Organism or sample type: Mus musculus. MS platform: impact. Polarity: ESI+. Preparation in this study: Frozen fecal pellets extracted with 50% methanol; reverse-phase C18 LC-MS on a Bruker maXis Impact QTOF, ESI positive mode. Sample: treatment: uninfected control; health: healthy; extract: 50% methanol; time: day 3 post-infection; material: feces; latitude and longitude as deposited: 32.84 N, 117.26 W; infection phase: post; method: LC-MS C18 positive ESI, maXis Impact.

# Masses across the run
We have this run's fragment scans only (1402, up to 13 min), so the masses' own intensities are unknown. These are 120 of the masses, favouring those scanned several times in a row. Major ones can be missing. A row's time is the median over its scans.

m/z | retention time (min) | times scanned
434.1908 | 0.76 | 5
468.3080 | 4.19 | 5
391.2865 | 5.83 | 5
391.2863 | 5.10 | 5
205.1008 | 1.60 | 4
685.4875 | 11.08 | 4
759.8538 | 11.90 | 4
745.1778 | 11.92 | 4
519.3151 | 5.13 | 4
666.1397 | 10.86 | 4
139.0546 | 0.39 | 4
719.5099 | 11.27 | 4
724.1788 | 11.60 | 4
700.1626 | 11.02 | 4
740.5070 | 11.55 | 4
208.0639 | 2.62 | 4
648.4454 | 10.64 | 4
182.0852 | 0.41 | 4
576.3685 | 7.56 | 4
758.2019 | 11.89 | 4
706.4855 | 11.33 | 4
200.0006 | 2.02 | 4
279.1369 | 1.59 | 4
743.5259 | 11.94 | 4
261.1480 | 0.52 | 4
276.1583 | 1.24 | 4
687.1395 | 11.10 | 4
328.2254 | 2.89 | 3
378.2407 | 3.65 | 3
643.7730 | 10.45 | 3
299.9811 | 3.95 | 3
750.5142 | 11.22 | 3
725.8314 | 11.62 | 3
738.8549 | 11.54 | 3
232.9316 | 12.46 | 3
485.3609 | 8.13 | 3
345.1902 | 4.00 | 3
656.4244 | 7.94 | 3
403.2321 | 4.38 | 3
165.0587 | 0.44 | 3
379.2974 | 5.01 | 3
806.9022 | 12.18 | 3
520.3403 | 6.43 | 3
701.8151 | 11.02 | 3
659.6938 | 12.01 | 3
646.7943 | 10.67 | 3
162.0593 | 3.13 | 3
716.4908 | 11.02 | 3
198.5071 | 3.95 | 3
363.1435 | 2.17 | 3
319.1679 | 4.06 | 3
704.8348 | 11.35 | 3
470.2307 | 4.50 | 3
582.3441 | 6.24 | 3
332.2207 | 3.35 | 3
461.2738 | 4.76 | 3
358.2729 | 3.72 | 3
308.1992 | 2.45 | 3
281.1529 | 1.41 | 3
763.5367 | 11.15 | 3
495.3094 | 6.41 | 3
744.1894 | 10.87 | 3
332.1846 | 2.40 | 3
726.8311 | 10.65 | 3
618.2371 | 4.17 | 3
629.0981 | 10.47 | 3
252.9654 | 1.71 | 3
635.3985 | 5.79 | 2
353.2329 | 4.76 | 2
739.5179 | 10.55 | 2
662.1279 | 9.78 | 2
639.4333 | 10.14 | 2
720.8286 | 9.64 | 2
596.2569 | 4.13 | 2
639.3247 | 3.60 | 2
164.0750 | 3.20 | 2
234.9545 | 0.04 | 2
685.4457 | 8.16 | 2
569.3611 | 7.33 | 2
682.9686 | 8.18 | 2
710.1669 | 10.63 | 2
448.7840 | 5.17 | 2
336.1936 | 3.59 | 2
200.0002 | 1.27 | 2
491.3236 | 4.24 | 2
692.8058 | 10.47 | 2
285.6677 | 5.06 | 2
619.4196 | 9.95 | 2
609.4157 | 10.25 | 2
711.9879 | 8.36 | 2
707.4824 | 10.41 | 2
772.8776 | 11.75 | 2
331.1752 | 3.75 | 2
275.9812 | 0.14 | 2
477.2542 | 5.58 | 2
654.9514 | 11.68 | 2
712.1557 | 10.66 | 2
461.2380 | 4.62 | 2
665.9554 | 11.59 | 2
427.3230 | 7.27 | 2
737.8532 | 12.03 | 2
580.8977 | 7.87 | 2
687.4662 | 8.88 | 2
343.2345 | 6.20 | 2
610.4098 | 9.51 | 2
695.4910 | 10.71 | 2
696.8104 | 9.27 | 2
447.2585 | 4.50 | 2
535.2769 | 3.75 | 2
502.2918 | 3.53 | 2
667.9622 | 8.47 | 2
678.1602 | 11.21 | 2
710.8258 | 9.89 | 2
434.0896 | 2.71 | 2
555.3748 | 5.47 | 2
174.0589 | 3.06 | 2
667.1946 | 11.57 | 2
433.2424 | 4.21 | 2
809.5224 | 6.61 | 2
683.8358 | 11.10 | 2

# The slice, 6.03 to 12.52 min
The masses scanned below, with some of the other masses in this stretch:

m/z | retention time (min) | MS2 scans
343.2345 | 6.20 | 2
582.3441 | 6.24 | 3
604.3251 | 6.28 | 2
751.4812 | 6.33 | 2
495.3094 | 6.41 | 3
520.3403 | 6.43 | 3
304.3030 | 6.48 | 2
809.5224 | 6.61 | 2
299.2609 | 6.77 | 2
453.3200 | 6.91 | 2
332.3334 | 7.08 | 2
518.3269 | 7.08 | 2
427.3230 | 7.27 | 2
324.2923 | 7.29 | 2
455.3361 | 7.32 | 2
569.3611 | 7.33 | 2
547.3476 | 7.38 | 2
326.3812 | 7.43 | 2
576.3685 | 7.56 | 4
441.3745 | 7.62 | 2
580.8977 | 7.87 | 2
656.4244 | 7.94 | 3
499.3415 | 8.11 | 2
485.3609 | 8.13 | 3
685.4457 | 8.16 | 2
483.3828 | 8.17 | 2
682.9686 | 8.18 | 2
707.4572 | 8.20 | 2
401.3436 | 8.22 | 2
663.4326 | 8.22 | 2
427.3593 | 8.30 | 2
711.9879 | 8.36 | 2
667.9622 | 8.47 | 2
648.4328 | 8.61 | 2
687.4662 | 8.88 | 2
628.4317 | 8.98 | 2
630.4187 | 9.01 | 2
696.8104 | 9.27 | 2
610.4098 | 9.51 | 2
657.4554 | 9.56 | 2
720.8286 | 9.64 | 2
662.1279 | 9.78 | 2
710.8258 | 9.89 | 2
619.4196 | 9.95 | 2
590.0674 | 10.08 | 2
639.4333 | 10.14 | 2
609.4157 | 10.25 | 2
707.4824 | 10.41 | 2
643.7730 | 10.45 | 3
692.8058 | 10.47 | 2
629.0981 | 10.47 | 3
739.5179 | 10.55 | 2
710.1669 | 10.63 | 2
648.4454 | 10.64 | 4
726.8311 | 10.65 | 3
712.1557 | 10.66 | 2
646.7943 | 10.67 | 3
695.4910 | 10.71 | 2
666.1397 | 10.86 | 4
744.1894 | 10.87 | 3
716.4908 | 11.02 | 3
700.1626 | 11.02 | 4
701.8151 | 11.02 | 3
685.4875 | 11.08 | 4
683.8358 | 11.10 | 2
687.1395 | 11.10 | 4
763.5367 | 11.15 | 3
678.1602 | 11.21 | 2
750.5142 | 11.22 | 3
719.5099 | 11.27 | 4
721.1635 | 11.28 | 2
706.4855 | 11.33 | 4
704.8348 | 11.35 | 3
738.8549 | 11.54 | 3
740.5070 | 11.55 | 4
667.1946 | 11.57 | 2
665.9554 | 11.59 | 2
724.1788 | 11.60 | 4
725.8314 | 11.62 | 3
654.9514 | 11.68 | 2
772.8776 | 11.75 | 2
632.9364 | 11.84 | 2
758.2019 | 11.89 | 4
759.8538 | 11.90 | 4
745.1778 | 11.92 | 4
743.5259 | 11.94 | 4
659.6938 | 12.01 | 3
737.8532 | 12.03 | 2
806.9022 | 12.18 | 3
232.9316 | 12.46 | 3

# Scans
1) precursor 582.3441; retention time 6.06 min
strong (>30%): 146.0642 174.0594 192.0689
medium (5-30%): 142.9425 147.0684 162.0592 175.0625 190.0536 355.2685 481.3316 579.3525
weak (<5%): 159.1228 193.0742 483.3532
Ion formula probably C34H48NO7+. This scan alone may not settle the call. Much of the strong signal is not assigned to this ion.

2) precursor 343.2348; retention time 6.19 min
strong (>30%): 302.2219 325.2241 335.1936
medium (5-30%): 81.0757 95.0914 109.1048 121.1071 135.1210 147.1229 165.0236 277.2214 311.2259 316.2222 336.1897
Losses from the precursor: H2O to 325.2241, HCN to 316.2222.

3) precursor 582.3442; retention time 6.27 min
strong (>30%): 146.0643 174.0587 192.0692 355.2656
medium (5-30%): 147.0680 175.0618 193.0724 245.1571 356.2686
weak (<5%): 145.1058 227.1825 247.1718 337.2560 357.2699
Composition C34H48NO7+; not identified further. This scan alone may not settle the call. Much of the strong signal is not assigned to this ion.

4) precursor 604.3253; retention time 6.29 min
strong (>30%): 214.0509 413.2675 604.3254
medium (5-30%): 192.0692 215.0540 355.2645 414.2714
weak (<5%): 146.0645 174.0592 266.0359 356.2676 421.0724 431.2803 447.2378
Ion formula probably C34H47NNaO7+.
Peak assignments:
  604.3254 = C34H47NNaO7+ precursor
  214.0509 = C12H8NO3+
Structure candidates for C34H47NO7 [M+Na]+, most likely first:
  23% CC(CCC(=O)O)C1CCC2C3C(O)CC4CC(OC(=O)CC5C(=O)Nc6ccccc65)CCC4(C)C3CC(O)C12C (in silico)
  77% other

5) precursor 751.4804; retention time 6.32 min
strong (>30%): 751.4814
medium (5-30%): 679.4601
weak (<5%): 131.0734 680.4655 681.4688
Ion formula probably C36H72NaO14+. Another ion of the same compound would help confirm this.
Peak assignments:
  751.4814 = C36H72NaO14+ precursor
  679.4601 = C33H68NaO12+ (C3H4O2 lost)

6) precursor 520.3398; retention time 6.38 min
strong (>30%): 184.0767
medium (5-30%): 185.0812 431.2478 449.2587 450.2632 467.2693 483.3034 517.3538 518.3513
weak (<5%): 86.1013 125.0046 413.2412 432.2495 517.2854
C26H51NO7P+; most likely C26H50NO7P as [M+H]+. No structure assigned. This scan alone may not settle the call.
Peak assignments:
  184.0767 = C12H10NO+

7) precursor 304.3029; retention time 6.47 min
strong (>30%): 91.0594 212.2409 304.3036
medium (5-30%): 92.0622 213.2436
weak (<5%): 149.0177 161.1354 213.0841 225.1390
Ion formula probably C21H38N+. This scan alone may not settle the call. Much of the strong signal is not assigned to this ion.

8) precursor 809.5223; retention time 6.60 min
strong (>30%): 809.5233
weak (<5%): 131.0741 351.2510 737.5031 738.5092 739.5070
Ion formula probably C39H78NaO15+. Another ion of the same compound would help confirm this.
Peak assignments:
  809.5233 = C39H78NaO15+ precursor
  351.2510 = C19H36NaO4+

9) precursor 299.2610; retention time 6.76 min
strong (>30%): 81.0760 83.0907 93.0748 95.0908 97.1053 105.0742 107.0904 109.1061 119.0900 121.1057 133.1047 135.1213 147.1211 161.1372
Composition C18H35O3+; not identified further. This scan alone may not settle the call. Much of the strong signal is not assigned to this ion.

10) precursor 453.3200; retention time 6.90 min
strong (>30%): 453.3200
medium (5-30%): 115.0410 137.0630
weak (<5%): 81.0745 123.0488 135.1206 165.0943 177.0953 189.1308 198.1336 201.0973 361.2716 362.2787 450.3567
Composition C24H46NaO6+; not identified further. This scan alone may not settle the call.

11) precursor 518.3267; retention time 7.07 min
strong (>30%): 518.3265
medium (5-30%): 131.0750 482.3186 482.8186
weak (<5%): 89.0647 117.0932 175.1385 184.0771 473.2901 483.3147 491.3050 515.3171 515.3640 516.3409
Ion formula probably C26H49NO7P+. This scan alone may not settle the call.

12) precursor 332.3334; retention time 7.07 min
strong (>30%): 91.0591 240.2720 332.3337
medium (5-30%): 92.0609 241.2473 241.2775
Likely Benzyl-dimethyl-tetradecylammonium, CCCCCCCCCCCCCC[N+](C)(C)Cc1ccccc1 or a close isomer (C23H42N, [M]+). Class: Benzene and substituted derivatives. This scan alone may not settle the call.
Peak assignments:
  332.3337 = C23H42N+ precursor
  240.2720 = C16H34N+ (C7H8 lost)

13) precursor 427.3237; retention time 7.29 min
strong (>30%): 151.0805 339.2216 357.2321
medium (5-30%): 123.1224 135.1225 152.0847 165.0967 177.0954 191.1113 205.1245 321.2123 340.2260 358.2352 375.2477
Ion formula probably C28H43O3+. Much of the strong signal is not assigned to this ion.

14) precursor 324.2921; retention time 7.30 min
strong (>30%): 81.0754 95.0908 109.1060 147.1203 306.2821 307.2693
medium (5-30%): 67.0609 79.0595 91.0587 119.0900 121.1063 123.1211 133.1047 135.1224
Ion formula probably C20H38NO2+. This scan alone may not settle the call. Much of the strong signal is not assigned to this ion.

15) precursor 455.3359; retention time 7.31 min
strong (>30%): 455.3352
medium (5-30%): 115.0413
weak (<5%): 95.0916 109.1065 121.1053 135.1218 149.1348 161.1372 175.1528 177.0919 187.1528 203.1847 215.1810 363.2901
Ion formula probably C24H48NaO6+. This scan alone may not settle the call.

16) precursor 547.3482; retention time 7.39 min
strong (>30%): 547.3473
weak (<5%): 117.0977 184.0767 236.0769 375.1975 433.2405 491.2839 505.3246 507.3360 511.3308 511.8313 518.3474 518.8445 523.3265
Losses from the precursor: 2 H2O to 511.3308, C4H8 to 491.2839.

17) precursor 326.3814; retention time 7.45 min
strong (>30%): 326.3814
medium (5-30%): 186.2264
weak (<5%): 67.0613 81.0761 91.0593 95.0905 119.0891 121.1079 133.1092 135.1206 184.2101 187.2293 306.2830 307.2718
Ion formula probably C22H48N+.

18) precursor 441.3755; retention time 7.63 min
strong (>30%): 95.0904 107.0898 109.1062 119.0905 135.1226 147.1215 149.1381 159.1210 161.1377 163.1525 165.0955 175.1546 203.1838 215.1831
Composition C30H49O2+; not identified further. This scan alone may not settle the call. Much of the strong signal is not assigned to this ion.

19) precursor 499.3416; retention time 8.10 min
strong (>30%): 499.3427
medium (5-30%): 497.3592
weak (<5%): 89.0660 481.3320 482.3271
Ion formula probably C29H48NaO5+. This scan alone may not settle the call.

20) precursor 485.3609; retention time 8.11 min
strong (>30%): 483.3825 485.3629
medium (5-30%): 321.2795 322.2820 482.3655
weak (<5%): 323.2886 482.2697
Composition C29H50NaO4+; not identified further. Another ion of the same compound would help confirm this.

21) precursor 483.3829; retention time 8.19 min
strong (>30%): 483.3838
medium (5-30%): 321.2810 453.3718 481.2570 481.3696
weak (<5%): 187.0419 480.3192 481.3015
Ion formula probably C30H52NaO3+. This scan alone may not settle the call.

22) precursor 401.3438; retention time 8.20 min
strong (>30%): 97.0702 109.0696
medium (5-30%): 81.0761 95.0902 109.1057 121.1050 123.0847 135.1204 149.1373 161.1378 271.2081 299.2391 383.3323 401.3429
C27H45O2+; most likely C27H44O2 as [M+H]+. No structure assigned. Much of the strong signal is not assigned to this ion.

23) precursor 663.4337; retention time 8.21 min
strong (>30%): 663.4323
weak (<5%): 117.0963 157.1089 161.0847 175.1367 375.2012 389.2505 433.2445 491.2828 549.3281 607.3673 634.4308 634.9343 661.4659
Losses from the precursor: C4H8 to 607.3673.

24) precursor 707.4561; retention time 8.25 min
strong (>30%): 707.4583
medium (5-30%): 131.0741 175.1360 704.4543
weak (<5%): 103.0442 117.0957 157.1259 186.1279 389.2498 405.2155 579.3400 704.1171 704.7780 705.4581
Ion formula probably C34H68NaO13+. This scan alone may not settle the call.

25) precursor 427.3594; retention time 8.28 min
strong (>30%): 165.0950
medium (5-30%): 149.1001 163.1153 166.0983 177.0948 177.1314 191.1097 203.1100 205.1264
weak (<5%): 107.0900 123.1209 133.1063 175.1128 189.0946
Composition C29H47O2+; not identified further. This scan alone may not settle the call. Much of the strong signal is not assigned to this ion.

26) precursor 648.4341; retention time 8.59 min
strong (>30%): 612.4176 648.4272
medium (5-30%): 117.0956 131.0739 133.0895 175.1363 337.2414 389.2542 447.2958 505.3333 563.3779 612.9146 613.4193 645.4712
Losses from the precursor: 2 H2O to 612.4176.

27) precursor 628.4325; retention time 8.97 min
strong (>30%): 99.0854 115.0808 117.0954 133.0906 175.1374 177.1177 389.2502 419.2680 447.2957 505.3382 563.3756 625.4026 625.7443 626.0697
Reads as siloxane background ion. This scan alone may not settle the call.

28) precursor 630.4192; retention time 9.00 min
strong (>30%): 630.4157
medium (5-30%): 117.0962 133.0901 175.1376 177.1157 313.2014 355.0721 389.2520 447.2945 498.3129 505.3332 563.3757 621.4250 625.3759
Reads as siloxane background ion. This scan alone may not settle the call.

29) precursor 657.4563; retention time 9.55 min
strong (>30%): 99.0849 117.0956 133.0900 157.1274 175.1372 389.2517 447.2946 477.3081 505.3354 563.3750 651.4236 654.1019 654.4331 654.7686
Ion formula probably C34H66NaO10+. This spectrum alone may not be enough to confirm it. Much of the strong signal is not assigned to this ion.

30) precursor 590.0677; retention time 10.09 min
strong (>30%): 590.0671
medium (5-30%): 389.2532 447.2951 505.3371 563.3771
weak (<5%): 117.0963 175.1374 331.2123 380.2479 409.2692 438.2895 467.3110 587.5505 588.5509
Reads as inorganic or metal-containing ion. This scan alone may not settle the call.

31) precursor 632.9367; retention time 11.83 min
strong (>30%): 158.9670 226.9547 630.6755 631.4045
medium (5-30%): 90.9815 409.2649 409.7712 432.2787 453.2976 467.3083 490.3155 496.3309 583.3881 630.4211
Reads as inorganic or metal-containing ion. This scan alone may not settle the call.

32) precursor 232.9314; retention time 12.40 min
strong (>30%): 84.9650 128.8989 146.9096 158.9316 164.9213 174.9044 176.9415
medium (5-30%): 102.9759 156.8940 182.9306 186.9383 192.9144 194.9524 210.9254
Reads as inorganic or metal-containing ion.

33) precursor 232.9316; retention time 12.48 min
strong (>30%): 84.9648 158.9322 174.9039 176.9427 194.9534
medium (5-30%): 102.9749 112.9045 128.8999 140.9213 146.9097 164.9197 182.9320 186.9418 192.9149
Reads as inorganic or metal-containing ion.

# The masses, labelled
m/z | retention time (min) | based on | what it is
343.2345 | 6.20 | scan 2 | unknown
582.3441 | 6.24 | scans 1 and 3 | tentatively C34H48NO7+ (the spectrum may be mixed)
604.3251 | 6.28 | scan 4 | tentatively C34H47NNaO7+
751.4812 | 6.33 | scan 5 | tentatively C36H72NaO14+
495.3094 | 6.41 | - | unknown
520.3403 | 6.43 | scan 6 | probably C26H50NO7P [M+H]+
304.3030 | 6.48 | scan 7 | tentatively C21H38N+ (the spectrum may be mixed)
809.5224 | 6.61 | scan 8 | tentatively C39H78NaO15+
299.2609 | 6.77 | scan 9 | probably C18H35O3+ (the spectrum may be mixed)
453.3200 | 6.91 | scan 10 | probably C24H46NaO6+
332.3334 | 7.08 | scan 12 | likely Benzyl-dimethyl-tetradecylammonium or an isomer, C23H42N [M]+, usually a lab contaminant
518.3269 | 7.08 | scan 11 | tentatively C26H49NO7P+, in a PEG-type series, so probably a contaminant
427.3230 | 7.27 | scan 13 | tentatively C28H43O3+ (the spectrum may be mixed)
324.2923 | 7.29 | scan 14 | tentatively C20H38NO2+ (the spectrum may be mixed)
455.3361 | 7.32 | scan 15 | tentatively C24H48NaO6+
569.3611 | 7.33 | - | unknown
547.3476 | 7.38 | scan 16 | unknown
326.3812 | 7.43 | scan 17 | tentatively C22H48N+
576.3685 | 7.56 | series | probably an ethoxylated polymer, in a series 44.026 Da apart in neutral mass
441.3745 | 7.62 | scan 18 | probably C30H49O2+ (the spectrum may be mixed)
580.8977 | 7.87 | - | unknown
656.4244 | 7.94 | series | probably an ethoxylated polymer, in a series 44.026 Da apart in neutral mass
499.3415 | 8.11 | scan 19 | tentatively C29H48NaO5+
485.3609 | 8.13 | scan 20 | probably C29H50NaO4+
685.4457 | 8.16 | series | probably an ethoxylated polymer, in a series 44.026 Da apart in neutral mass
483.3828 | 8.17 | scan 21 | tentatively C30H52NaO3+
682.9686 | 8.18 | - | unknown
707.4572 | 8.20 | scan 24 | tentatively C34H68NaO13+, in a PEG-type series, so probably a contaminant
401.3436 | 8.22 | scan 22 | probably C27H44O2 [M+H]+ (the spectrum may be mixed)
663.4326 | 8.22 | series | probably an ethoxylated polymer, in a series 44.026 Da apart in neutral mass
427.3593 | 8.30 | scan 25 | probably C29H47O2+ (the spectrum may be mixed)
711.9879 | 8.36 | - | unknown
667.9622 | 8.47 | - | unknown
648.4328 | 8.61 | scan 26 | unknown
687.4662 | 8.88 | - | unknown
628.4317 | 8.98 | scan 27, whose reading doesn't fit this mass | unknown
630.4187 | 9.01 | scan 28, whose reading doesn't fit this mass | unknown
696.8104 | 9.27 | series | probably an ethoxylated polymer, in a series 44.026 Da apart in neutral mass
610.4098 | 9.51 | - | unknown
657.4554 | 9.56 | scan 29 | tentatively C34H66NaO10+ (the spectrum may be mixed), in a PEG-type series, so probably a contaminant
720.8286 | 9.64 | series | probably an ethoxylated polymer, in a series 44.026 Da apart in neutral mass
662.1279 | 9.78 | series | probably an ethoxylated polymer, in a series 44.026 Da apart in neutral mass
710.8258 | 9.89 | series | probably an ethoxylated polymer, in a series 44.026 Da apart in neutral mass
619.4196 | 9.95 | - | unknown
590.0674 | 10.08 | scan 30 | probably an inorganic or metal-containing ion
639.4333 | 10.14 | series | probably an ethoxylated polymer, in a series 44.026 Da apart in neutral mass
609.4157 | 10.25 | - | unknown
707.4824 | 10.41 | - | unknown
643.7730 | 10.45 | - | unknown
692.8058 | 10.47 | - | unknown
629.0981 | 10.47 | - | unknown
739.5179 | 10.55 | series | probably an ethoxylated polymer, in a series 44.026 Da apart in neutral mass
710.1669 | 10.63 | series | probably an ethoxylated polymer, in a series 44.026 Da apart in neutral mass
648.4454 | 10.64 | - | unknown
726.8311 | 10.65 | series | probably an ethoxylated polymer, in a series 44.026 Da apart in neutral mass
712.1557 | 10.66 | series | probably an ethoxylated polymer, in a series 44.026 Da apart in neutral mass
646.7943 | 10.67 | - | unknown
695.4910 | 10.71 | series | probably an ethoxylated polymer, in a series 44.026 Da apart in neutral mass
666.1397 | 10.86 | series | probably an ethoxylated polymer, in a series 44.026 Da apart in neutral mass
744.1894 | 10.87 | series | probably an ethoxylated polymer, in a series 44.026 Da apart in neutral mass
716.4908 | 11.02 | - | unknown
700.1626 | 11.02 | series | probably an ethoxylated polymer, in a series 44.026 Da apart in neutral mass
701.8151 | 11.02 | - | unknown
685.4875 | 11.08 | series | probably an ethoxylated polymer, in a series 44.026 Da apart in neutral mass
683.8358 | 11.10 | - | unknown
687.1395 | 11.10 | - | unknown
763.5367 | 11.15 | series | probably an ethoxylated polymer, in a series 44.026 Da apart in neutral mass
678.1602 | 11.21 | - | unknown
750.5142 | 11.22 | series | probably an ethoxylated polymer, in a series 44.026 Da apart in neutral mass
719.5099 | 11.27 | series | probably an ethoxylated polymer, in a series 44.026 Da apart in neutral mass
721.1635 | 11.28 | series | probably an ethoxylated polymer, in a series 44.026 Da apart in neutral mass
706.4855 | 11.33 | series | probably an ethoxylated polymer, in a series 44.026 Da apart in neutral mass
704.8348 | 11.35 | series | probably an ethoxylated polymer, in a series 44.026 Da apart in neutral mass
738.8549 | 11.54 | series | probably an ethoxylated polymer, in a series 44.026 Da apart in neutral mass
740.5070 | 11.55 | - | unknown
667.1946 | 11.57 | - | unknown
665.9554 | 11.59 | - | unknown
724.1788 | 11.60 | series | probably an ethoxylated polymer, in a series 44.026 Da apart in neutral mass
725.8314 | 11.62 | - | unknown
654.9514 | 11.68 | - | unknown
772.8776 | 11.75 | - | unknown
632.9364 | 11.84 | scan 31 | probably an inorganic or metal-containing ion
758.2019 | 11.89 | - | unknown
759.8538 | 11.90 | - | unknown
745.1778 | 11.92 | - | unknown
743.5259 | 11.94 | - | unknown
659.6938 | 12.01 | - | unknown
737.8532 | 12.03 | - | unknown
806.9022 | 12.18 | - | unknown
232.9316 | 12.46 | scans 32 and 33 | probably an inorganic or metal-containing ion